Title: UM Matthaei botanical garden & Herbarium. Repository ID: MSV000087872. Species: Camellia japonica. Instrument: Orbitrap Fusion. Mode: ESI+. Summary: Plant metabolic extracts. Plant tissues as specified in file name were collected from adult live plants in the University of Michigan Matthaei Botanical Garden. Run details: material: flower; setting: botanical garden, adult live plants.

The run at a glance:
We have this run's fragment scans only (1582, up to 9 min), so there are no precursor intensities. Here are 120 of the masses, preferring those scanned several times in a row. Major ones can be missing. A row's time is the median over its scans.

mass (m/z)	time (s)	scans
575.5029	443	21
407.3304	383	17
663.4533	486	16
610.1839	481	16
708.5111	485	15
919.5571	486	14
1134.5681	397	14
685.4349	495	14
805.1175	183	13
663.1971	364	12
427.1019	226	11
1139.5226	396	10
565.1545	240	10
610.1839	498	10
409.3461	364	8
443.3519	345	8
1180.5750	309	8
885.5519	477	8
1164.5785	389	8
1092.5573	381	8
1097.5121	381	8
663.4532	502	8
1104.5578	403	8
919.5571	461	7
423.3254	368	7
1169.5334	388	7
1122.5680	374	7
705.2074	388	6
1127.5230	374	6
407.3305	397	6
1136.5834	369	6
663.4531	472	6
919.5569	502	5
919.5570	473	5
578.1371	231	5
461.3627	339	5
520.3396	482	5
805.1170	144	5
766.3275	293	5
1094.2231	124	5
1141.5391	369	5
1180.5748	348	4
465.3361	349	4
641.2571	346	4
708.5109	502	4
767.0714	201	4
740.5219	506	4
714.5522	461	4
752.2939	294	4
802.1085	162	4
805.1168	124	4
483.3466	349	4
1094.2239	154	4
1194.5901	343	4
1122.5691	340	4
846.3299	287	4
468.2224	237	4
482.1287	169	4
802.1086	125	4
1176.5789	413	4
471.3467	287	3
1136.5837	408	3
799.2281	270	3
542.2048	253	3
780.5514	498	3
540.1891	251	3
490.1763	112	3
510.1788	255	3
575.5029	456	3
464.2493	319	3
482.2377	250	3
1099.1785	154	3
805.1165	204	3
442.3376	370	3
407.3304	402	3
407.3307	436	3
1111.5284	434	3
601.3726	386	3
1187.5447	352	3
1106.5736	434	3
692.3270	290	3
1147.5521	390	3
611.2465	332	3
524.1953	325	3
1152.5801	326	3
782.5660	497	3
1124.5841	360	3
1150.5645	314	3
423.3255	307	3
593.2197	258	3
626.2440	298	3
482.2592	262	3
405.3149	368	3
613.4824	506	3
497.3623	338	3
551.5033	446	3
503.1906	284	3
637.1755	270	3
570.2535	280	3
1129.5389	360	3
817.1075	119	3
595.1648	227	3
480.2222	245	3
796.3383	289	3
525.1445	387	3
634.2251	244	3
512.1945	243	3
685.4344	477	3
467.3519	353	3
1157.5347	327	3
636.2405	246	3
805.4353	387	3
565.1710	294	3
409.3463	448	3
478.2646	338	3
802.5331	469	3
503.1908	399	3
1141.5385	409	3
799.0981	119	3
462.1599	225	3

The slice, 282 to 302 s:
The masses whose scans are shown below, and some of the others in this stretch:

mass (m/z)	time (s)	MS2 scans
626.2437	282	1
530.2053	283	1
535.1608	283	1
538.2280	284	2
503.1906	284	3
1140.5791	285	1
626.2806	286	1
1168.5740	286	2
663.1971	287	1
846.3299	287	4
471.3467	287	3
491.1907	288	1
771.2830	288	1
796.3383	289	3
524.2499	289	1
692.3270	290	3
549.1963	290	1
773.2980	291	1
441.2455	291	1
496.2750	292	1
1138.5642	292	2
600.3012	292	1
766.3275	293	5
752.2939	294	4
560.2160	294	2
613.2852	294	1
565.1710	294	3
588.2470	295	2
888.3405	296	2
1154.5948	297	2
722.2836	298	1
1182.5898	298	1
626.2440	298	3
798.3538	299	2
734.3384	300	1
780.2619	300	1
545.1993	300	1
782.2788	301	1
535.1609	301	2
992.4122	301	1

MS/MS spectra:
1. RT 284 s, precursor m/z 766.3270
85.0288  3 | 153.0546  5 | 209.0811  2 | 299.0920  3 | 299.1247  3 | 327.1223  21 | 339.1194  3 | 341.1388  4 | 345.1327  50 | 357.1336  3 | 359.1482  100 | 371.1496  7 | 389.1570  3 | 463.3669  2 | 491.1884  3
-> Ion C37H52NO16+, likely [M+NH4]+ of C37H48O16; structure open. Estimated probability 0.94.

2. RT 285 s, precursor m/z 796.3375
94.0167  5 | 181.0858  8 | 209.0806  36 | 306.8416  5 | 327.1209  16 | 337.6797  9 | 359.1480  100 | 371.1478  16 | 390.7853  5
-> Ion C38H54NO17+, likely [M+NH4]+ of C38H50O17; structure open. Estimated probability 0.95.

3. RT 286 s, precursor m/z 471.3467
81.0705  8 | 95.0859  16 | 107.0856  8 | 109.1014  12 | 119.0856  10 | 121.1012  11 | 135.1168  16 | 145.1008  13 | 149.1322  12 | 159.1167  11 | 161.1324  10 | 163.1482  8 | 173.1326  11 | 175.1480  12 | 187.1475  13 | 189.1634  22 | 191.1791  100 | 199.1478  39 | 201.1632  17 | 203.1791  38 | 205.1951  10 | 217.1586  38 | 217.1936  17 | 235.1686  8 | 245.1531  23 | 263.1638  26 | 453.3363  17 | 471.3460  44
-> Composition C30H47O4+; not identified further. Estimated probability 1.00.

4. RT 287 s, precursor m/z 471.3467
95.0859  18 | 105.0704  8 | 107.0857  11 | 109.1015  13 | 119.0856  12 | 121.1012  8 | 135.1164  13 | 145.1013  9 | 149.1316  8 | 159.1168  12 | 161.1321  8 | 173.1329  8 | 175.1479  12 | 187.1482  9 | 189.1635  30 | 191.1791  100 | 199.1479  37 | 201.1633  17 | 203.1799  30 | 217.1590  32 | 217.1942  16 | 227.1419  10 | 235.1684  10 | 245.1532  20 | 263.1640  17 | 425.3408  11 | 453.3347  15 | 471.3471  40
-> Peaks explained: 245.1532 C16H21O2+, 217.1590 C15H21O+, 203.1799 C15H23+, 199.1479 C15H19+, 191.1791 C14H23+, 189.1635 C14H21+. Composition C30H47O4+; not identified further. Estimated probability 1.00. Likely class: Prenol lipids.

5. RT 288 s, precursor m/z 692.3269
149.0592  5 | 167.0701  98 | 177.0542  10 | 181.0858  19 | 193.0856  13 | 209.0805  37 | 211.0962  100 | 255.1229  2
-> Assigned ions: 211.0962 C11H15O4+, 209.0805 C11H13O4+, 181.0858 C10H13O3+, 167.0701 C9H11O3+. Ion C35H50NO13+, likely [M+NH4]+ of C35H46O13; structure open. Estimated probability 0.96.

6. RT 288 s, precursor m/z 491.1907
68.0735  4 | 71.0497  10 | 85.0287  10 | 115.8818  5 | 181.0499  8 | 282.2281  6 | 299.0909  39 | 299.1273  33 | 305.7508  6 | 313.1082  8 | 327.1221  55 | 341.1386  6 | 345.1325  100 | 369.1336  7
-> Ion formula probably C25H31O10+. Estimated probability 0.87.

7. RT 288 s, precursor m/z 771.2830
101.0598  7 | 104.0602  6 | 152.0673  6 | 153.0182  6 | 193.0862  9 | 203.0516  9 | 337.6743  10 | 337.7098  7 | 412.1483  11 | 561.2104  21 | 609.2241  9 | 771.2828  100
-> Elutes with scan 1, and the two masses fit one molecule, C37H48O16, as [M+NH4]+ there and [M+Na]+ here. The ion is then C37H48NaO16+.

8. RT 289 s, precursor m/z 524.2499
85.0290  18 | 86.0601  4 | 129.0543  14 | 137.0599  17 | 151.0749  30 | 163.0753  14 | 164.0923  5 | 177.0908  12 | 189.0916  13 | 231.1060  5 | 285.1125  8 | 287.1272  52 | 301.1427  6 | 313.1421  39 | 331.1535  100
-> Assigned product ions: 331.1535 C19H23O5+, 287.1272 C17H19O4+, 151.0749 C9H11O2+, 85.0290 C4H5O2+. [M+NH4]+ of C26H34O10; probably Icariside E4, COc1cc(C2Oc3c(OC)cc(CCCO)cc3C2CO)ccc1OC1OC(C)C(O)C(O)C1O or a near isomer. Estimated probability 0.78.

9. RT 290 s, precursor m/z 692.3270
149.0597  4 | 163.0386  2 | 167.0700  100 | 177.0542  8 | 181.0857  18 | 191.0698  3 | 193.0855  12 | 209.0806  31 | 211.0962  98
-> Ion C35H50NO13+, likely [M+NH4]+ of C35H46O13; structure open. Estimated probability 0.96.

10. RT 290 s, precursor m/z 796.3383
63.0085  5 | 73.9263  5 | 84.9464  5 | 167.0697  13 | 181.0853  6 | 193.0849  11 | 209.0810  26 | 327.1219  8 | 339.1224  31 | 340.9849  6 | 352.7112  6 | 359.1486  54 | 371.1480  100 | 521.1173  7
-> Ion C38H54NO17+, likely [M+NH4]+ of C38H50O17; structure open. Estimated probability 0.91.

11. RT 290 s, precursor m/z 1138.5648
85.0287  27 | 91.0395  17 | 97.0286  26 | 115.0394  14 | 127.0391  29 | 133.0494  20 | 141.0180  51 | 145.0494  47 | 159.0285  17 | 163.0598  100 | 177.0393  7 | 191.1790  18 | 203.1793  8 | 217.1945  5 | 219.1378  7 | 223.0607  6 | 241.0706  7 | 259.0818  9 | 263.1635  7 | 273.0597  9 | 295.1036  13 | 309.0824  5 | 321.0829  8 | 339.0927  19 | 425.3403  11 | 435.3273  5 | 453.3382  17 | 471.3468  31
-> Fragment formulas: 471.3468 C30H47O4+, 163.0598 C6H11O5+, 145.0494 C6H9O4+, 141.0180 C6H5O4+, 127.0391 C6H7O3+, 85.0287 C4H5O2+. Ion C53H88NO25+, likely [M+NH4]+ of C53H84O25; structure open. Estimated probability 0.86.

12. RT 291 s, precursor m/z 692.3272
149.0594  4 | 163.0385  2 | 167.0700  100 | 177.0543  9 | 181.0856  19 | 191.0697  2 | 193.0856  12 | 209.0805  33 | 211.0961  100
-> Ion C35H50NO13+, likely [M+NH4]+ of C35H46O13; structure open. Estimated probability 0.96.

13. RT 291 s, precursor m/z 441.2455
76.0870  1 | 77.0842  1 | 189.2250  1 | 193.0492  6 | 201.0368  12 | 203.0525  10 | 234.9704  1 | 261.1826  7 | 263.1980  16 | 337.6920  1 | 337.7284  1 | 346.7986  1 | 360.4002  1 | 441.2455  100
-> Ion C21H38NaO8+, likely [M+Na]+ of C21H38O8; structure open. Estimated probability 0.97.

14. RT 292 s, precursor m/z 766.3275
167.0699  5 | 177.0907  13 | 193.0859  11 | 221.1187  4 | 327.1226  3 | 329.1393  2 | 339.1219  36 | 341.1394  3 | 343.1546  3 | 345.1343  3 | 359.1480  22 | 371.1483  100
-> Fragments: 371.1483 C21H23O6+, 359.1480 C20H23O6+, 339.1219 C20H19O5+. Ion C37H52NO16+, likely [M+NH4]+ of C37H48O16; structure open. Estimated probability 0.95.

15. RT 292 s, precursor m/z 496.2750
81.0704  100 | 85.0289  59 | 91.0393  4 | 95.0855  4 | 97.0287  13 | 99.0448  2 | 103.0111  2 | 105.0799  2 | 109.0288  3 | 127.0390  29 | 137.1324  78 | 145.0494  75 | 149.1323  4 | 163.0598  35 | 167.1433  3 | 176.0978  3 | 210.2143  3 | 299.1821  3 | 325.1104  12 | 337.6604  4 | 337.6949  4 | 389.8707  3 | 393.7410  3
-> Fragments: 145.0494 C6H9O4+, 137.1324 C10H17+, 81.0704 C6H9+. Tentatively Jasminoside N, CC(C)=CCCC(C)=CCOC1OC(COC2OC(CO)C(O)C(O)C2O)C(O)C(O)C1O or a related isomer (C22H38O11, [M+NH4]+). Estimated probability 0.51.
Candidates for C22H38O11 [M+NH4]+, with the chance of each: Jasminoside N, CC(C)=CCCC(C)=CCOC1OC(COC2OC(CO)C(O)C(O)C2O)C(O)C(O)C1O, p=0.12 | C=CC(C)(CCC=C(C)C)OC1OC(CO)C(OC2OC(CO)C(O)C(O)C2O)C(O)C1O, p=0.09 | CC(C)=CCCC(C)=CCOC1OC(CO)C(OC2OC(CO)C(O)C(O)C2O)C(O)C1O, p=0.06 | C=CC(C)(CCC=C(C)C)OC1OC(COC2OC(CO)C(O)C(O)C2O)C(O)C(O)C1O (in silico), p=0.03 | none of these, p=0.70

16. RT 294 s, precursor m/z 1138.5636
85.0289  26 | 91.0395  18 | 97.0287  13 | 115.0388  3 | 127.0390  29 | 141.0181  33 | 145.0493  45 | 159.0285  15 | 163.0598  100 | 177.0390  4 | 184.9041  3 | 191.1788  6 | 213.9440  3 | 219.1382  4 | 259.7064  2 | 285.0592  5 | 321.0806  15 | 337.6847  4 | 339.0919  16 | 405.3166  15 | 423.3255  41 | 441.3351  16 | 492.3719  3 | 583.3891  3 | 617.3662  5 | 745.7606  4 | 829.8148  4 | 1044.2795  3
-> Fragment formulas: 423.3255 C29H43O2+, 163.0598 C6H11O5+, 145.0493 C6H9O4+, 141.0181 C6H5O4+, 127.0390 C6H7O3+, 85.0289 C4H5O2+. Ion C53H88NO25+, likely [M+NH4]+ of C53H84O25; structure open. Estimated probability 0.97.

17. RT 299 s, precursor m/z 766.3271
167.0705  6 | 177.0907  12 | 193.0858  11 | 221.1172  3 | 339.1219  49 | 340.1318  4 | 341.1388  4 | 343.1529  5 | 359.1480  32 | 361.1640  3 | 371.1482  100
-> Ion C37H52NO16+, likely [M+NH4]+ of C37H48O16; structure open. Estimated probability 0.94.

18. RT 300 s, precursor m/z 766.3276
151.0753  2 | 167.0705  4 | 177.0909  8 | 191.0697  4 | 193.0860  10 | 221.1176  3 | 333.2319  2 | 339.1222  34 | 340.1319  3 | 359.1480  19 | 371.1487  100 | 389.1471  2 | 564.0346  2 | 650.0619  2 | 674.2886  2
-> Ion C37H52NO16+, likely [M+NH4]+ of C37H48O16; structure open. Estimated probability 0.94.

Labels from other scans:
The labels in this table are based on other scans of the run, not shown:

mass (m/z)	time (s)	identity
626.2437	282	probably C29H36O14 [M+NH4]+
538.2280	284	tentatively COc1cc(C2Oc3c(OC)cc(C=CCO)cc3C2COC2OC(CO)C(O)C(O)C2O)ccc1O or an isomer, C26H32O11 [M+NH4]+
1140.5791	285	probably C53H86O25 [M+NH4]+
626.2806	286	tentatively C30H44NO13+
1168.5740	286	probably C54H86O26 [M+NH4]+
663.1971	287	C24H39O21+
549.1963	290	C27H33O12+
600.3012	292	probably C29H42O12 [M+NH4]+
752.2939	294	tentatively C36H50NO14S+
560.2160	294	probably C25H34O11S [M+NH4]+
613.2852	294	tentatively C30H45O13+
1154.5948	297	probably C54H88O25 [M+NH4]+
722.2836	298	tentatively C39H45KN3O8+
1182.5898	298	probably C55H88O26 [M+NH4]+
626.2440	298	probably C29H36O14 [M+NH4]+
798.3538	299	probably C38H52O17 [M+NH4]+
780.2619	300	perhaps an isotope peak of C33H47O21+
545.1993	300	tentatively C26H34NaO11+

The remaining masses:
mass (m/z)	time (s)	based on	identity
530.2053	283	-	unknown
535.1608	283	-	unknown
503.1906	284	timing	probably [M+H-H2O]+ of the molecule that gives 538.2280 (C26H32O11)
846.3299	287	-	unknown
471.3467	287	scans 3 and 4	C30H47O4+
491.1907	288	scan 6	tentatively C25H31O10+
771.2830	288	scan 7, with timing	probably [M+Na]+ of the molecule that gives 766.3275 (C37H48O16)
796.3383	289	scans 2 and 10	probably C38H50O17 [M+NH4]+
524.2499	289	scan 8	likely Icariside E4 or an isomer, C26H34O10 [M+NH4]+
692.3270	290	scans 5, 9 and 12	probably C35H46O13 [M+NH4]+
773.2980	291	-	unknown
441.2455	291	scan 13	probably C21H38O8 [M+Na]+
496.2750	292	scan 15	tentatively Jasminoside N or an isomer, C22H38O11 [M+NH4]+
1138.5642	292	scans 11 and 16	probably C53H84O25 [M+NH4]+
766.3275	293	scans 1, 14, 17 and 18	probably C37H48O16 [M+NH4]+
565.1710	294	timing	probably [M+Na]+ of the molecule that gives 560.2160 (C25H34O11S)
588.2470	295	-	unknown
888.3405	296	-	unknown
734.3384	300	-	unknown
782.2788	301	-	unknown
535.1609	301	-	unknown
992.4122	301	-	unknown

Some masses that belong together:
- At 284 s, 2 masses probably come from one molecule, tentatively COc1cc(C2Oc3c(OC)cc(C=CCO)cc3C2COC2OC(CO)C(O)C(O)C2O)ccc1O or an isomer (C26H32O11): 538.2280 [M+NH4]+ and 503.1906 [M+H-H2O]+.
- At 293 s, 2 masses probably come from one molecule, C37H48O16: 766.3275 [M+NH4]+ and 771.2830 [M+Na]+.
- At 294 s, 2 masses probably come from one molecule, C25H34O11S: 560.2160 [M+NH4]+ and 565.1710 [M+Na]+.